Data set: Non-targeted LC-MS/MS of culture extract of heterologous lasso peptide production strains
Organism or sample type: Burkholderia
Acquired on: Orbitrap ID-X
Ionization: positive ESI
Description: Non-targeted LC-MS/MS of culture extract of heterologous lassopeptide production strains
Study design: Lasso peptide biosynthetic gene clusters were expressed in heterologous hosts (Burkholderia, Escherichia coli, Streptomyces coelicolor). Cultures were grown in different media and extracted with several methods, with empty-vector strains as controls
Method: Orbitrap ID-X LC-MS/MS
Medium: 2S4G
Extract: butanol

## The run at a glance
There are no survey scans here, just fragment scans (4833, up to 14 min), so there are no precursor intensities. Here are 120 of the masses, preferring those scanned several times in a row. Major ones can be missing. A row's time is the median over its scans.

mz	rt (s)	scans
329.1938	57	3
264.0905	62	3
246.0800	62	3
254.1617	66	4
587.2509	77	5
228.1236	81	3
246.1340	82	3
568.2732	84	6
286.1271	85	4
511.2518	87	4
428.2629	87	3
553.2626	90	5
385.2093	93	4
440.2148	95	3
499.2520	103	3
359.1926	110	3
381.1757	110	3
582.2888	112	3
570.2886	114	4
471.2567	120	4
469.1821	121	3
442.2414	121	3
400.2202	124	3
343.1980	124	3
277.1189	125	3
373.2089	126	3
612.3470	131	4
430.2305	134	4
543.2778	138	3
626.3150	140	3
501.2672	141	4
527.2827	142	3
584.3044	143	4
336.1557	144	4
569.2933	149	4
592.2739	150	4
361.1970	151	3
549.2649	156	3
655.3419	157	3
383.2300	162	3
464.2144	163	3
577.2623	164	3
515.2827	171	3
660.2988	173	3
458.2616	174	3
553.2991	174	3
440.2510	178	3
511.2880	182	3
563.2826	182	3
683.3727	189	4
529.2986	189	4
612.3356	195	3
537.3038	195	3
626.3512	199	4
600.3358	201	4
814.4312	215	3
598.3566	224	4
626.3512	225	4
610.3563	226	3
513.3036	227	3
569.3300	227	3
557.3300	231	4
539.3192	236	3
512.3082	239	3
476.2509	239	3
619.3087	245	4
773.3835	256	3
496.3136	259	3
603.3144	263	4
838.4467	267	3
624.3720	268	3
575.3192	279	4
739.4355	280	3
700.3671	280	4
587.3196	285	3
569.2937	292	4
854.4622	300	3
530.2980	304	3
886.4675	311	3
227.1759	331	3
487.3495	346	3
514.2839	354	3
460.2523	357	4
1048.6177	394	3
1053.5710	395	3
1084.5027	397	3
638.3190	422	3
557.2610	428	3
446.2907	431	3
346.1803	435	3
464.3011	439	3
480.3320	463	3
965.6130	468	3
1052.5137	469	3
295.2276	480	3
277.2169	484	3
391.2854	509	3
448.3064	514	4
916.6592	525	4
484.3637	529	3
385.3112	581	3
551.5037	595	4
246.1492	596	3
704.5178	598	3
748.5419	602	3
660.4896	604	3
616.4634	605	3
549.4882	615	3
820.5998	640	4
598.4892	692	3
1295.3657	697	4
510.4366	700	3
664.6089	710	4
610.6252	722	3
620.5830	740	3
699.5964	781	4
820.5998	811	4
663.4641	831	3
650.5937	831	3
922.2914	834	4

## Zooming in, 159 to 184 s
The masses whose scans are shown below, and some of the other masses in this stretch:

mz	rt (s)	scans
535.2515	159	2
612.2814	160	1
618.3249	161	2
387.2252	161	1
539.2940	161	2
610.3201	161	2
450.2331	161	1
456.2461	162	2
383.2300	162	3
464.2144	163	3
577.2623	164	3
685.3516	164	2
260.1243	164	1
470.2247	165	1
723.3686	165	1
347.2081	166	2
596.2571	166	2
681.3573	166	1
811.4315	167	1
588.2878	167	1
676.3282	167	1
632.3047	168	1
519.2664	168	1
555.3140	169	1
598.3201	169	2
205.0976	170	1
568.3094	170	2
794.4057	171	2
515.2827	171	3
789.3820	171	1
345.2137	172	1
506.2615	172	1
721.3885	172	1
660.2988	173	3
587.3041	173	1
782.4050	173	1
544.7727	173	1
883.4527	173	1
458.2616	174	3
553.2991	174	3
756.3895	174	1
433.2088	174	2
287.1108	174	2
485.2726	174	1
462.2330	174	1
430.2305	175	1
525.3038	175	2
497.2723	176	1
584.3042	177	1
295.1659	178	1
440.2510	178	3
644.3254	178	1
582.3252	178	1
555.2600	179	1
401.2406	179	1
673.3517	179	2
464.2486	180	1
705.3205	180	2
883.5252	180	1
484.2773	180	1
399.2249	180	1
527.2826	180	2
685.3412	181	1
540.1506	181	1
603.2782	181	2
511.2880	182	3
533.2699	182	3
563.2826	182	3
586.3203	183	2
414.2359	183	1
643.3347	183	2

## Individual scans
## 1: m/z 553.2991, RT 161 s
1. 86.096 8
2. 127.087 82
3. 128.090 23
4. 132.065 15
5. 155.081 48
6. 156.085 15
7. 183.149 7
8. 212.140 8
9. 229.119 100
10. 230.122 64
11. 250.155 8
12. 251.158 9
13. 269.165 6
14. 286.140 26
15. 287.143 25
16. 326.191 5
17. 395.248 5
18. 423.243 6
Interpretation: Ion C25H41N6O8+, likely [M+H]+ of C25H40N6O8; structure open. Estimated probability 0.87. Class: Polypeptides.
Assigned peaks: 423.243: C17H35N4O8+ | 287.143: C21H19O+ | 286.140: C12H20N3O5+ | 269.165: C17H21N2O+ | 250.155: C13H20N3O2+ | 229.119: C10H17N2O4+ | 212.140: C10H18N3O2+ | 183.149: C10H19N2O+ | 155.081: C7H11N2O2+ | 132.065: C5H10NO3+ | 127.087: C6H11N2O+ | 86.096: C5H12N+

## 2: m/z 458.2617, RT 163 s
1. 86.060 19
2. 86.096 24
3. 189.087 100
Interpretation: Ion formula C20H36N5O7+; adduct and structure open. Estimated probability 0.98. Class: Carboxylic acids and derivatives.
Assigned peaks: 189.087: C7H13N2O4+ | 86.096: C5H12N+ | 86.060: C4H8NO+

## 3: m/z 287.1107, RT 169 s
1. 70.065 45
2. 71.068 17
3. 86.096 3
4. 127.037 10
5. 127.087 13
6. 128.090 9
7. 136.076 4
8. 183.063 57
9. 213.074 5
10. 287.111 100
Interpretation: Small ions: 136.076 C8H10NO+, 127.087 C6H11N2O+, 70.065 C4H8N+. Candidate ion formulas, none certain: C9H15N6O5+, score 0.09. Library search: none.

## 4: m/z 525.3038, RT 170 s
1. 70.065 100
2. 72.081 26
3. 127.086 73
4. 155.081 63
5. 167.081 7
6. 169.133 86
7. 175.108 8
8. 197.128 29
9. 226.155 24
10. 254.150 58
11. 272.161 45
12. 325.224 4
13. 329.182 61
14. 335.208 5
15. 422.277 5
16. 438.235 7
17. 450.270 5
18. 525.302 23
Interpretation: Ion C24H41N6O7+, likely [M+H]+ of C24H40N6O7; structure open. Estimated probability 0.93. Class: Polypeptides.
Structure candidates for C24H40N6O7 [M+H]+, most likely first: CC(C)C(NC(=O)C1CCCN1C(=O)CNC(=O)C(NC(=O)C1CCCN1C(=O)CN)C(C)C)C(=O)O (in silico), p=0.18 | something else, p=0.82
Assigned peaks: 525.302: C24H41N6O7+ (precursor) | 450.270: C22H36N5O5+ (loss of C2H5NO2) | 438.235: C20H32N5O6+ (loss of C4H9NO) | 422.277: C21H36N5O4+ | 329.182: C14H25N4O5+ | 272.161: C12H22N3O4+ | 254.150: C12H20N3O3+ | 226.155: C11H20N3O2+ | 197.128: C10H17N2O2+ | 175.108: C7H15N2O3+ | 169.133: C9H17N2O+ | 167.081: C8H11N2O2+ | 155.081: C7H11N2O2+ | 127.086: C6H11N2O+ | 72.081: C4H10N+ | 70.065: C4H8N+

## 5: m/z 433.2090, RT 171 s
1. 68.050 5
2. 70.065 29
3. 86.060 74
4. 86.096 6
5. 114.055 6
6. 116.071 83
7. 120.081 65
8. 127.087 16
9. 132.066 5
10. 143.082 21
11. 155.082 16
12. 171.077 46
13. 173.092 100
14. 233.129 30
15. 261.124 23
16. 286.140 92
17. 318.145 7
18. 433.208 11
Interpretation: Ion C21H29N4O6+, likely [M+H]+ of C21H28N4O6; structure open. Estimated probability 1.00. Class: Carboxylic acids and derivatives.
Structure candidates for C21H28N4O6 [M+H]+, most likely first: NC(Cc1ccccc1)C(=O)N1CC(O)CC1C(=O)NCC(=O)N1CCCC1C(=O)O (in silico), p=0.22 | something else, p=0.78
Assigned peaks: 433.208: C21H29N4O6+ (precursor) | 318.145: C16H20N3O4+ | 286.140: C12H20N3O5+ | 261.124: C14H17N2O3+ | 233.129: C13H17N2O2+ | 173.092: C7H13N2O3+ | 171.077: C7H11N2O3+ | 155.082: C7H11N2O2+ | 143.082: C6H11N2O2+ | 132.066: C5H10NO3+ | 127.087: C6H11N2O+ | 120.081: C8H10N+ | 116.071: C5H10NO2+ | 114.055: C5H8NO2+ | 86.096: C5H12N+ | 86.060: C4H8NO+ | 70.065: C4H8N+ | 68.050: C4H6N+

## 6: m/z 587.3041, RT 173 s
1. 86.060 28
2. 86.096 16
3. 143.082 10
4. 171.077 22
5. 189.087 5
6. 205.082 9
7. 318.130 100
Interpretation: Ion C25H43N6O10+, likely [M+H]+ of C25H42N6O10; structure open. Estimated probability 0.98. Class: Carboxylic acids and derivatives.
Assigned peaks: 318.130: C12H20N3O7+ | 205.082: C7H13N2O5+ | 189.087: C7H13N2O4+ | 171.077: C7H11N2O3+ | 143.082: C6H11N2O2+ | 86.096: C5H12N+ | 86.060: C4H8NO+

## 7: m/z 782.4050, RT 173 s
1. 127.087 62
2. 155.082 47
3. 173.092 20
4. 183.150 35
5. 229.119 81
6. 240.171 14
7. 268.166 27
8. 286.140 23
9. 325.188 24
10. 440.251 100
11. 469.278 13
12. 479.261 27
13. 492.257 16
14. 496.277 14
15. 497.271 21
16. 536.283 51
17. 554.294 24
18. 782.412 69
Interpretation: Small ions: 173.092 C7H13N2O3+, 155.082 C7H11N2O2+, 127.087 C6H11N2O+. Formula: undetermined. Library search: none.

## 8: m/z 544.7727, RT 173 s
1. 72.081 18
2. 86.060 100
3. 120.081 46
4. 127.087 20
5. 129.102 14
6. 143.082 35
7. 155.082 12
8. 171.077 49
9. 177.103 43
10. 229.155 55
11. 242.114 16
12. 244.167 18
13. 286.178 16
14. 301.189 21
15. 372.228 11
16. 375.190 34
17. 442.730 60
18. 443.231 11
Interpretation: Small ions: 171.077 C7H11N2O3+, 155.082 C7H11N2O2+, 143.082 C6H11N2O2+, 129.102 C6H13N2O+, 127.087 C6H11N2O+, 120.081 C8H10N+, 86.060 C4H8NO+, 72.081 C4H10N+. Formula: undetermined. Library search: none.

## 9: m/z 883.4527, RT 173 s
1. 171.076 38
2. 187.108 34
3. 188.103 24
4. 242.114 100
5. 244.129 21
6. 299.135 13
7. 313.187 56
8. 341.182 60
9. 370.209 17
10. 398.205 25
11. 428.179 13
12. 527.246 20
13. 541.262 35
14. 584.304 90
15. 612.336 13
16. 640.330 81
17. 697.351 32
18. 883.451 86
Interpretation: Tentative composition C38H63N10O14+. Estimated probability 0.52.
Assigned peaks: 883.451: C38H63N10O14+ (precursor) | 697.351: C30H49N8O11+ | 299.135: C12H19N4O5+ | 244.129: C10H18N3O4+ | 242.114: C10H16N3O4+ | 188.103: C7H14N3O3+ | 187.108: C8H15N2O3+ | 171.076: C7H11N2O3+

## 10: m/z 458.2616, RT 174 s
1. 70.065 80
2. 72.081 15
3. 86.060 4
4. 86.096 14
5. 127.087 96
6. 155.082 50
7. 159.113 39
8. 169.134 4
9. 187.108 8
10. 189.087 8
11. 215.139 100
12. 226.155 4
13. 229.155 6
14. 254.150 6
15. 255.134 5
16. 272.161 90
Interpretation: Ion C20H36N5O7+, likely [M+H]+ of C20H35N5O7; structure open. Estimated probability 0.98. Class: Polypeptides.
Structure candidates for C20H35N5O7 [M+H]+, most likely first: CC(C)C(NC(=O)C1CCCN1C(=O)CNC(=O)C(NC(=O)C(N)CO)C(C)C)C(=O)O (in silico), p=0.17 | something else, p=0.83
Assigned peaks: 272.161: C12H22N3O4+ | 255.134: C12H19N2O4+ | 254.150: C12H20N3O3+ | 229.155: C11H21N2O3+ | 226.155: C11H20N3O2+ | 215.139: C10H19N2O3+ | 189.087: C7H13N2O4+ | 187.108: C8H15N2O3+ | 169.134: C9H17N2O+ | 159.113: C7H15N2O2+ | 155.082: C7H11N2O2+ | 127.087: C6H11N2O+ | 86.096: C5H12N+ | 86.060: C4H8NO+ | 72.081: C4H10N+ | 70.065: C4H8N+

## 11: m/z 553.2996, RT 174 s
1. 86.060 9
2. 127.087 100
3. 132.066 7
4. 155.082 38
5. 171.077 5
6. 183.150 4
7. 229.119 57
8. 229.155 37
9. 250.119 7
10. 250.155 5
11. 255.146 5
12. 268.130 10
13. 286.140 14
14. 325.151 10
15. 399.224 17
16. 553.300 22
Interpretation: Ion C25H41N6O8+, likely [M+H]+ of C25H40N6O8; structure open. Estimated probability 0.81.
Assigned peaks: 553.300: C25H41N6O8+ (precursor) | 399.224: C18H31N4O6+ | 325.151: C14H21N4O5+ | 286.140: C12H20N3O5+ | 268.130: C12H18N3O4+ | 255.146: C11H19N4O3+ | 250.155: C13H20N3O2+ | 250.119: C12H16N3O3+ | 229.155: C11H21N2O3+ | 229.119: C10H17N2O4+ | 183.150: C10H19N2O+ | 171.077: C7H11N2O3+ | 155.082: C7H11N2O2+ | 132.066: C5H10NO3+ | 127.087: C6H11N2O+ | 86.060: C4H8NO+

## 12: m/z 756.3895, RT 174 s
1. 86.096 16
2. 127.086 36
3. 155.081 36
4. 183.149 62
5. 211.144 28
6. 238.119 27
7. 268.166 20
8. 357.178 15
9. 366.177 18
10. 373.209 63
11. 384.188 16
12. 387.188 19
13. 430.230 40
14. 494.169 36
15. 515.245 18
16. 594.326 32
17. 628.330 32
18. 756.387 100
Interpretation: Small ions: 86.096 C5H12N+. Formula: undetermined. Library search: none.

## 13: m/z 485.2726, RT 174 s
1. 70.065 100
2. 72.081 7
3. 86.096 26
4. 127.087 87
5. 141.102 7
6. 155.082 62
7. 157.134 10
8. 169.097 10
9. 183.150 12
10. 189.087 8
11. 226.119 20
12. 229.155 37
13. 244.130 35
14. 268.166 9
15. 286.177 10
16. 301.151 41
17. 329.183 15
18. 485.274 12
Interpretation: Tentative composition C21H37N6O7+. The call may need more than this one scan. Estimated probability 0.69.
Structure candidates for C21H36N6O7 [M+H]+, most likely first: CC(NC(=O)C(C)NC(=O)C1CCCN1C(=O)C(CCC(N)=O)NC(=O)C(N)C(C)C)C(=O)O (in silico), p=0.12 | something else, p=0.88
Assigned peaks: 485.274: C21H37N6O7+ (precursor) | 329.183: C14H25N4O5+ | 301.151: C12H21N4O5+ | 286.177: C13H24N3O4+ | 268.166: C13H22N3O3+ | 244.130: C10H18N3O4+ | 229.155: C11H21N2O3+ | 226.119: C10H16N3O3+ | 189.087: C7H13N2O4+ | 183.150: C10H19N2O+ | 169.097: C8H13N2O2+ | 157.134: C8H17N2O+ | 155.082: C7H11N2O2+ | 141.102: C7H13N2O+ | 127.087: C6H11N2O+ | 86.096: C5H12N+ | 72.081: C4H10N+ | 70.065: C4H8N+

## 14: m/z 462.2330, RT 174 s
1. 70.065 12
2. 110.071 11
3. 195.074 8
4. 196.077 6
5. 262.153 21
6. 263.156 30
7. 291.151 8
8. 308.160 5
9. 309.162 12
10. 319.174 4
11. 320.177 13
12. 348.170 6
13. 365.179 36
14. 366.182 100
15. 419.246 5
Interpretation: Ion formula C20H33N5NaO6+; adduct and structure open. This scan alone may not settle the call.

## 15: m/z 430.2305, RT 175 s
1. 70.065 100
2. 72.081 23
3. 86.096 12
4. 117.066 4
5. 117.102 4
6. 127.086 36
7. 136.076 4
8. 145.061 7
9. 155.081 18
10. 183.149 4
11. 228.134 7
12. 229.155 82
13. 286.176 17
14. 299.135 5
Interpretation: Ion C18H32N5O7+, likely [M+H]+ of C18H31N5O7; structure open. Estimated probability 0.77.
Assigned peaks: 299.135: C12H19N4O5+ | 286.176: C13H24N3O4+ | 229.155: C11H21N2O3+ | 228.134: C10H18N3O3+ | 183.149: C10H19N2O+ | 155.081: C7H11N2O2+ | 145.061: C5H9N2O3+ | 136.076: C8H10NO+ | 127.086: C6H11N2O+ | 117.102: C5H13N2O+ | 117.066: C4H9N2O2+ | 86.096: C5H12N+ | 72.081: C4H10N+ | 70.065: C4H8N+

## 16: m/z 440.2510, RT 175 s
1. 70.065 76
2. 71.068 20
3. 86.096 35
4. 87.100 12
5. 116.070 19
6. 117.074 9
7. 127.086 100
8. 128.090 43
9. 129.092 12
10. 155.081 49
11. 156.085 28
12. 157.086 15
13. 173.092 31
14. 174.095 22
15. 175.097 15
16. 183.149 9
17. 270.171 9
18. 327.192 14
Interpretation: Tentatively CCC(C)C(NC(=O)C1CCCN1C(=O)CN)C(=O)NCC(=O)N1CCCC1C(=O)O or a related isomer (C20H33N5O6, [M+H]+). Estimated probability 0.50. Class: Polypeptides.
Structure candidates for C20H33N5O6 [M+H]+, most likely first: CCC(C)C(NC(=O)C1CCCN1C(=O)CN)C(=O)NCC(=O)N1CCCC1C(=O)O, p=0.18 | CC(C)CC(NC(=O)C1CCCN1C(=O)CN)C(=O)NCC(=O)N1CCCC1C(=O)O, p=0.06 | something else, p=0.76
Assigned peaks: 327.192: C16H27N2O5+ | 270.171: C14H24NO4+ | 183.149: C10H19N2O+ | 175.097: C8H15O4+ | 173.092: C7H13N2O3+ | 155.081: C7H11N2O2+ | 127.086: C6H11N2O+ | 116.070: C5H10NO2+ | 86.096: C5H12N+ | 70.065: C4H8N+

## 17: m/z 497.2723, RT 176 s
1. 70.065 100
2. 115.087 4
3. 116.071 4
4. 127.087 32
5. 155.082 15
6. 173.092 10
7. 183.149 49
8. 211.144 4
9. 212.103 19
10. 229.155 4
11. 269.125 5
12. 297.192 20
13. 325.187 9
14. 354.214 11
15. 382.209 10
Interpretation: Ion C22H37N6O7+, likely [M+H]+ of C22H36N6O7; structure open. Estimated probability 0.99. Class: Polypeptides.
Assigned peaks: 382.209: C17H28N5O5+ | 354.214: C16H28N5O4+ | 325.187: C15H25N4O4+ | 297.192: C14H25N4O3+ | 269.125: C11H17N4O4+ | 229.155: C11H21N2O3+ | 212.103: C9H14N3O3+ | 211.144: C11H19N2O2+ | 183.149: C10H19N2O+ | 173.092: C7H13N2O3+ | 155.082: C7H11N2O2+ | 127.087: C6H11N2O+ | 116.071: C5H10NO2+ | 115.087: C5H11N2O+ | 70.065: C4H8N+

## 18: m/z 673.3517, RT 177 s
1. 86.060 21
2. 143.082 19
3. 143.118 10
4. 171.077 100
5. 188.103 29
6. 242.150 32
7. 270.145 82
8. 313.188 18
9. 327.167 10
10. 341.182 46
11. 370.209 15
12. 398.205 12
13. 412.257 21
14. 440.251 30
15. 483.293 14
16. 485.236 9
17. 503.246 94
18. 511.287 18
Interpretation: Ion C28H49N8O11+, likely [M+H]+ of C28H48N8O11; structure open. Estimated probability 0.93.
Assigned peaks: 503.246: C20H35N6O9+ | 485.236: C20H33N6O8+ | 412.257: C19H34N5O5+ | 398.205: C17H28N5O6+ | 370.209: C16H28N5O5+ | 242.150: C11H20N3O3+ | 188.103: C7H14N3O3+ | 171.077: C7H11N2O3+ | 143.118: C7H15N2O+ | 143.082: C6H11N2O2+ | 86.060: C4H8NO+

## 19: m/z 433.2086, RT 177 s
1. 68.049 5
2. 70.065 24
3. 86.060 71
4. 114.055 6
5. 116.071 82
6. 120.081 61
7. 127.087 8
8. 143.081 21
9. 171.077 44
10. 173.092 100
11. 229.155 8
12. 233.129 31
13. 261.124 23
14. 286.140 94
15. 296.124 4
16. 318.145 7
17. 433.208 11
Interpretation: Ion C21H29N4O6+, likely [M+H]+ of C21H28N4O6; structure open. Estimated probability 1.00. Class: Carboxylic acids and derivatives.
Structure candidates for C21H28N4O6 [M+H]+, most likely first: NC(Cc1ccccc1)C(=O)N1CC(O)CC1C(=O)NCC(=O)N1CCCC1C(=O)O (in silico), p=0.22 | something else, p=0.78
Assigned peaks: 433.208: C21H29N4O6+ (precursor) | 318.145: C16H20N3O4+ | 296.124: C13H18N3O5+ | 286.140: C12H20N3O5+ | 261.124: C14H17N2O3+ | 233.129: C13H17N2O2+ | 229.155: C11H21N2O3+ | 173.092: C7H13N2O3+ | 171.077: C7H11N2O3+ | 143.081: C6H11N2O2+ | 127.087: C6H11N2O+ | 120.081: C8H10N+ | 116.071: C5H10NO2+ | 114.055: C5H8NO2+ | 86.060: C4H8NO+ | 70.065: C4H8N+ | 68.049: C4H6N+

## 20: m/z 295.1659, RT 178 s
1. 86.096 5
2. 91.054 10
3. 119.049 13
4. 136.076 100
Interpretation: [M+H]+ of C15H22N2O4: H-Tyr-Leu-OH, CC(C)CC(NC(=O)C(N)Cc1ccc(O)cc1)C(=O)O, or an isomer much like it. Estimated probability 0.95. Class: Carboxylic acids and derivatives.
Structure candidates for C15H22N2O4 [M+H]+, most likely first: H-Tyr-Leu-OH, CC(C)CC(NC(=O)C(N)Cc1ccc(O)cc1)C(=O)O, p=0.41 | H-Tyr-Ile-OH, CCC(C)C(NC(=O)C(N)Cc1ccc(O)cc1)C(=O)O, p=0.09 | something else, p=0.50
Assigned peaks: 136.076: C8H10NO+ | 119.049: C8H7O+ | 91.054: C7H7+ | 86.096: C5H12N+

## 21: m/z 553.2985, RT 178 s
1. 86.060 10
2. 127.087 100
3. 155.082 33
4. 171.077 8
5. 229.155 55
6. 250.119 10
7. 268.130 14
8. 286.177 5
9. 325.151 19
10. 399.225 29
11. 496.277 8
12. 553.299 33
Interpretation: Ion C25H41N6O8+, likely [M+H]+ of C25H40N6O8; structure open. Estimated probability 1.00. Class: Polypeptides.
Structure candidates for C25H40N6O8 [M+H]+, most likely first: CCC(C)C(NC(=O)C1CCCN1C(=O)CNC(=O)C1CC(O)CN1C(=O)C1CCCN1C(=O)CN)C(=O)O (in silico), p=0.09 | CC(C)CC(NC(=O)C1CCCN1C(=O)CNC(=O)C1CC(O)CN1C(=O)C1CCCN1C(=O)CN)C(=O)O (in silico), p=0.03 | something else, p=0.88
Assigned peaks: 553.299: C25H41N6O8+ (precursor) | 496.277: C23H38N5O7+ (loss of C2H3NO) | 399.225: C18H31N4O6+ | 325.151: C14H21N4O5+ | 286.177: C13H24N3O4+ | 268.130: C12H18N3O4+ | 250.119: C12H16N3O3+ | 229.155: C11H21N2O3+ | 171.077: C7H11N2O3+ | 155.082: C7H11N2O2+ | 127.087: C6H11N2O+ | 86.060: C4H8NO+

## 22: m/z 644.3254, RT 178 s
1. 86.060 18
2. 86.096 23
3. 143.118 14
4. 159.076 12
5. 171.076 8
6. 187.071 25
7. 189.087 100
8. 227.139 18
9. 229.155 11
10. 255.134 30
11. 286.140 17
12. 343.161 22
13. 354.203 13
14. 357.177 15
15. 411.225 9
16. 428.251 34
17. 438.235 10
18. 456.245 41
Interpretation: Ion C27H46N7O11+, likely [M+H]+ of C27H45N7O11; structure open. Estimated probability 0.93.
Assigned peaks: 411.225: C19H31N4O6+ | 255.134: C12H19N2O4+ | 229.155: C11H21N2O3+ | 227.139: C11H19N2O3+ | 189.087: C7H13N2O4+ | 187.071: C7H11N2O4+ | 171.076: C7H11N2O3+ | 159.076: C6H11N2O3+ | 143.118: C7H15N2O+ | 86.096: C5H12N+ | 86.060: C4H8NO+

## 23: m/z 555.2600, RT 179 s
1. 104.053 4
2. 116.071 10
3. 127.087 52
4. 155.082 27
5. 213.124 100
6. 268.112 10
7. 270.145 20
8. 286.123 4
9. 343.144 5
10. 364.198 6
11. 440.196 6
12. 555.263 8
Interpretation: Ion C24H39N6O7S+, likely [M+H]+ of C24H38N6O7S; structure open. Estimated probability 0.99. Class: Polypeptides.
Assigned peaks: 555.263: C24H39N6O7S+ (precursor) | 440.196: C19H30N5O5S+ | 364.198: C17H26N5O4+ | 270.145: C12H20N3O4+ | 213.124: C10H17N2O3+ | 155.082: C7H11N2O2+ | 127.087: C6H11N2O+ | 116.071: C5H10NO2+ | 104.053: C4H10NS+

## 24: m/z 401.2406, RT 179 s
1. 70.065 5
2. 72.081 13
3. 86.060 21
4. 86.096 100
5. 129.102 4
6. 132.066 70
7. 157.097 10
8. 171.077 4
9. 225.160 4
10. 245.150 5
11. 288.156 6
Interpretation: Ion C18H33N4O6+, likely [M+H]+ of C18H32N4O6; structure open. Estimated probability 0.97.
Assigned peaks: 288.156: C12H22N3O5+ | 245.150: C11H21N2O4+ | 225.160: C12H21N2O2+ | 171.077: C7H11N2O3+ | 157.097: C7H13N2O2+ | 132.066: C5H10NO3+ | 129.102: C6H13N2O+ | 86.096: C5H12N+ | 86.060: C4H8NO+ | 72.081: C4H10N+ | 70.065: C4H8N+

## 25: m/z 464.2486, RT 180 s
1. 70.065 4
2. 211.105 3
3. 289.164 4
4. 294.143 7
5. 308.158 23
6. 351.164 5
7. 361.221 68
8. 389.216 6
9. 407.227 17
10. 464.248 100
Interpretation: Ion C20H35N5NaO6+, likely [M+Na]+ of C20H35N5O6; structure open. Estimated probability 0.99. Class: Polypeptides.
Structure candidates for C20H35N5O6 [M+Na]+, most likely first: CCC(C)C(N)C(=O)NCC(=O)N1CCCC1C(=O)NC(C(=O)NCC(=O)O)C(C)C (in silico), p=0.08 | CC(C)CC(N)C(=O)N1CCCC1C(=O)NCC(=O)NC(C(=O)NCC(=O)O)C(C)C, p=0.06 | CCC(C)C(NC(=O)CNC(=O)C1CCCN1C(=O)C(N)C(C)C)C(=O)NCC(=O)O, p=0.04 | CC(C)CC(N)C(=O)NCC(=O)N1CCCC1C(=O)NC(C(=O)NCC(=O)O)C(C)C (in silico), p=0.03 | something else, p=0.79
Assigned peaks: 464.248: C20H35N5NaO6+ (precursor) | 407.227: C18H32N4NaO5+ (loss of C2H3NO) | 389.216: C18H30N4NaO4+ (loss of C2H5NO2) | 361.221: C17H30N4NaO3+ | 351.164: C14H24N4NaO5+ | 308.158: C13H23N3NaO4+ | 294.143: C12H21N3NaO4+ | 211.105: C8H16N2NaO3+ | 70.065: C4H8N+

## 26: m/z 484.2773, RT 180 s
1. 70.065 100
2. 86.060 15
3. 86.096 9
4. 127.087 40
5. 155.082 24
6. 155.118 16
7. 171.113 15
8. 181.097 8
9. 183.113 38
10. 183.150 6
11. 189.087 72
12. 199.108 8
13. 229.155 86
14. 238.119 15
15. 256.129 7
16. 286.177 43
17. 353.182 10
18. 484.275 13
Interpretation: Ion C22H38N5O7+, likely [M+H]+ of C22H37N5O7; structure open. Estimated probability 0.96.
Assigned peaks: 484.275: C22H38N5O7+ (precursor) | 353.182: C16H25N4O5+ | 286.177: C13H24N3O4+ | 256.129: C11H18N3O4+ | 238.119: C11H16N3O3+ | 229.155: C11H21N2O3+ | 199.108: C9H15N2O3+ | 189.087: C7H13N2O4+ | 183.150: C10H19N2O+ | 183.113: C9H15N2O2+ | 181.097: C9H13N2O2+ | 171.113: C8H15N2O2+ | 155.118: C8H15N2O+ | 155.082: C7H11N2O2+ | 127.087: C6H11N2O+ | 86.096: C5H12N+ | 86.060: C4H8NO+ | 70.065: C4H8N+

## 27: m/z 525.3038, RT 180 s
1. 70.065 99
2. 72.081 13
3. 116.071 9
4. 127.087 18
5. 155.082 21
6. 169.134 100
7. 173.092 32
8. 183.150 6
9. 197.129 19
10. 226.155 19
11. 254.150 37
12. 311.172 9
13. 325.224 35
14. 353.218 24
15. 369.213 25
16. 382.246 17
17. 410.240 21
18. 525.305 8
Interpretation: Ion C24H41N6O7+, likely [M+H]+ of C24H40N6O7; structure open. Estimated probability 0.98. Class: Polypeptides.
Assigned peaks: 525.305: C24H41N6O7+ (precursor) | 410.240: C19H32N5O5+ | 382.246: C18H32N5O4+ | 369.213: C17H29N4O5+ | 353.218: C17H29N4O4+ | 325.224: C16H29N4O3+ | 311.172: C14H23N4O4+ | 254.150: C12H20N3O3+ | 226.155: C11H20N3O2+ | 197.129: C10H17N2O2+ | 183.150: C10H19N2O+ | 173.092: C7H13N2O3+ | 169.134: C9H17N2O+ | 155.082: C7H11N2O2+ | 127.087: C6H11N2O+ | 116.071: C5H10NO2+ | 72.081: C4H10N+ | 70.065: C4H8N+

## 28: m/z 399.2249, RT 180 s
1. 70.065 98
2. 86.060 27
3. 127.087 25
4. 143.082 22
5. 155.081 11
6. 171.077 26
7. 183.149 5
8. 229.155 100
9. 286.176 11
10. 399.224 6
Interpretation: Ion C18H31N4O6+, likely [M+H]+ of C18H30N4O6; structure open. Estimated probability 0.99.
Assigned peaks: 399.224: C18H31N4O6+ (precursor) | 286.176: C13H24N3O4+ | 229.155: C11H21N2O3+ | 183.149: C10H19N2O+ | 171.077: C7H11N2O3+ | 155.081: C7H11N2O2+ | 143.082: C6H11N2O2+ | 127.087: C6H11N2O+ | 86.060: C4H8NO+ | 70.065: C4H8N+

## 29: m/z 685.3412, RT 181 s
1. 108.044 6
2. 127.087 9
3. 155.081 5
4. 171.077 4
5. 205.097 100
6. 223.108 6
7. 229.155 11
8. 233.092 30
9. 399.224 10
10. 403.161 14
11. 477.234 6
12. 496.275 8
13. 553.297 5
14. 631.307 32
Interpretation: Losses from the precursor: 3 H2O to 631.307. Small ions: 155.081 C7H11N2O2+, 127.087 C6H11N2O+, 108.044 C6H6NO+. Formula: undetermined. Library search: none.

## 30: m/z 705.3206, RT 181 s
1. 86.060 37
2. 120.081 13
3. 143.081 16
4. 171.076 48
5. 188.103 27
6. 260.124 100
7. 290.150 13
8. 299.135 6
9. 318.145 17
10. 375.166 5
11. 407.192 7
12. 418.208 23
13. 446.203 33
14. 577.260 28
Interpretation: Ion C31H45N8O11+, likely [M+H]+ of C31H44N8O11; structure open. Estimated probability 0.92.
Assigned peaks: 318.145: C16H20N3O4+ | 299.135: C12H19N4O5+ | 290.150: C15H20N3O3+ | 260.124: C10H18N3O5+ | 188.103: C7H14N3O3+ | 171.076: C7H11N2O3+ | 143.081: C6H11N2O2+ | 120.081: C8H10N+ | 86.060: C4H8NO+

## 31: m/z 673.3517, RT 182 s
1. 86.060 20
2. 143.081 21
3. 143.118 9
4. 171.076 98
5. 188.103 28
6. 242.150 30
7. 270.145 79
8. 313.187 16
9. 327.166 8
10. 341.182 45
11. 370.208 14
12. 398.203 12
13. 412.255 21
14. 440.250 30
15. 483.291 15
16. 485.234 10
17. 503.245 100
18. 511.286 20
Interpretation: Ion C28H49N8O11+, likely [M+H]+ of C28H48N8O11; structure open. Estimated probability 0.93.
Assigned peaks: 503.245: C20H35N6O9+ | 485.234: C20H33N6O8+ | 270.145: C12H20N3O4+ | 242.150: C11H20N3O3+ | 188.103: C7H14N3O3+ | 171.076: C7H11N2O3+ | 143.118: C7H15N2O+ | 143.081: C6H11N2O2+ | 86.060: C4H8NO+

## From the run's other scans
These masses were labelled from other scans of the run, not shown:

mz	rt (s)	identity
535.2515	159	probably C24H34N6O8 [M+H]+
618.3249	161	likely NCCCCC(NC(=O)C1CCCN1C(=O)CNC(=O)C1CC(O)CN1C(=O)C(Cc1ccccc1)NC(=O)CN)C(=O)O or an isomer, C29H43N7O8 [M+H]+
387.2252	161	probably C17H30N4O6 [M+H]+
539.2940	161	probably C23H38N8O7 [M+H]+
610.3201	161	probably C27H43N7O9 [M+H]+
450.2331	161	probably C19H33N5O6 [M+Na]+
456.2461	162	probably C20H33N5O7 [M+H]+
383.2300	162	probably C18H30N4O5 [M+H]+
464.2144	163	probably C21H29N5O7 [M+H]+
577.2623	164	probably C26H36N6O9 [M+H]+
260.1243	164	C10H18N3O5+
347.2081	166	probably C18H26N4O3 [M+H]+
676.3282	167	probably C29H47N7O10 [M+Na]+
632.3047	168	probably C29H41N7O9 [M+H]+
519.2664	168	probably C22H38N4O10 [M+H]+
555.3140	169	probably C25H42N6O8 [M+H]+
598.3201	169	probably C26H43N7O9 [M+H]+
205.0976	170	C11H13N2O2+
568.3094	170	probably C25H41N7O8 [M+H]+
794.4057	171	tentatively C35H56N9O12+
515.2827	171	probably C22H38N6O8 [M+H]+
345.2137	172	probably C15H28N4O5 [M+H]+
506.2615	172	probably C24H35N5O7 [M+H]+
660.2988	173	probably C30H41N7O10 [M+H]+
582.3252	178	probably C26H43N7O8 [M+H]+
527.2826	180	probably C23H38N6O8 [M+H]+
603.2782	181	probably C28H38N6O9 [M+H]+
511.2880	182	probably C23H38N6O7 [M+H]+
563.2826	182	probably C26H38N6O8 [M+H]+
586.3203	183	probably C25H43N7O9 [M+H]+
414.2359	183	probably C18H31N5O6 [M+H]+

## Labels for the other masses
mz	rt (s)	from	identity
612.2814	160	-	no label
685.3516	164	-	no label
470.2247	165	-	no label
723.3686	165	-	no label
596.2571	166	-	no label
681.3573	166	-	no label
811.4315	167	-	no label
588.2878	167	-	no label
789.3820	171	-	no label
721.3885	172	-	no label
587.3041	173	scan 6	probably C25H42N6O10 [M+H]+
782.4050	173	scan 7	no label
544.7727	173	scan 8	no label
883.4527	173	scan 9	tentatively C38H63N10O14+
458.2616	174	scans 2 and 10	probably C20H35N5O7 [M+H]+
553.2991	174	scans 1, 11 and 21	probably C25H40N6O8 [M+H]+
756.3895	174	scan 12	no label
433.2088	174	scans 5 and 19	probably C21H28N4O6 [M+H]+
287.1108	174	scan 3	no label
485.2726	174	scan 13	tentatively C21H37N6O7+
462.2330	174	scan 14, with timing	probably [M+Na]+ of the molecule that gives 440.2510 (C20H33N5O6)
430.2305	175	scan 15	probably C18H31N5O7 [M+H]+
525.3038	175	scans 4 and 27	probably C24H40N6O7 [M+H]+
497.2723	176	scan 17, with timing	probably [M+H-H2O]+ of the molecule that gives 515.2827 (C22H38N6O8)
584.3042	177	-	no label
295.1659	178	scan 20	H-Tyr-Leu-OH or an isomer, C15H22N2O4 [M+H]+
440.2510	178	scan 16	tentatively CCC(C)C(NC(=O)C1CCCN1C(=O)CN)C(=O)NCC(=O)N1CCCC1C(=O)O or an isomer, C20H33N5O6 [M+H]+
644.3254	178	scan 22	probably C27H45N7O11 [M+H]+
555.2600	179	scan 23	probably C24H38N6O7S [M+H]+
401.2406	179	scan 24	probably C18H32N4O6 [M+H]+
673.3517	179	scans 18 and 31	probably C28H48N8O11 [M+H]+
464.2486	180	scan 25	probably C20H35N5O6 [M+Na]+
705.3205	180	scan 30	probably C31H44N8O11 [M+H]+
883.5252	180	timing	probably [2M+H]+ of the molecule that gives 464.2486 (C20H35N5O6)
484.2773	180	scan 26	probably C22H37N5O7 [M+H]+
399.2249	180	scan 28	probably C18H30N4O6 [M+H]+
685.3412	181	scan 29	no label
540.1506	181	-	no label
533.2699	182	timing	probably [M+Na]+ of the molecule that gives 511.2880 (C23H38N6O7)
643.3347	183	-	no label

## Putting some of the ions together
- At 171 s, 2 masses probably come from one molecule, C22H38N6O8: 515.2827 [M+H]+ and 497.2723 [M+H-H2O]+.
- At 178 s, 2 masses probably come from one molecule, tentatively CCC(C)C(NC(=O)C1CCCN1C(=O)CN)C(=O)NCC(=O)N1CCCC1C(=O)O or an isomer (C20H33N5O6): 440.2510 [M+H]+ and 462.2330 [M+Na]+.
- At 180 s, 2 masses probably come from one molecule, C20H35N5O6: 464.2486 [M+Na]+ and 883.5252 [2M+H]+.
- At 182 s, 2 masses probably come from one molecule, C23H38N6O7: 511.2880 [M+H]+ and 533.2699 [M+Na]+.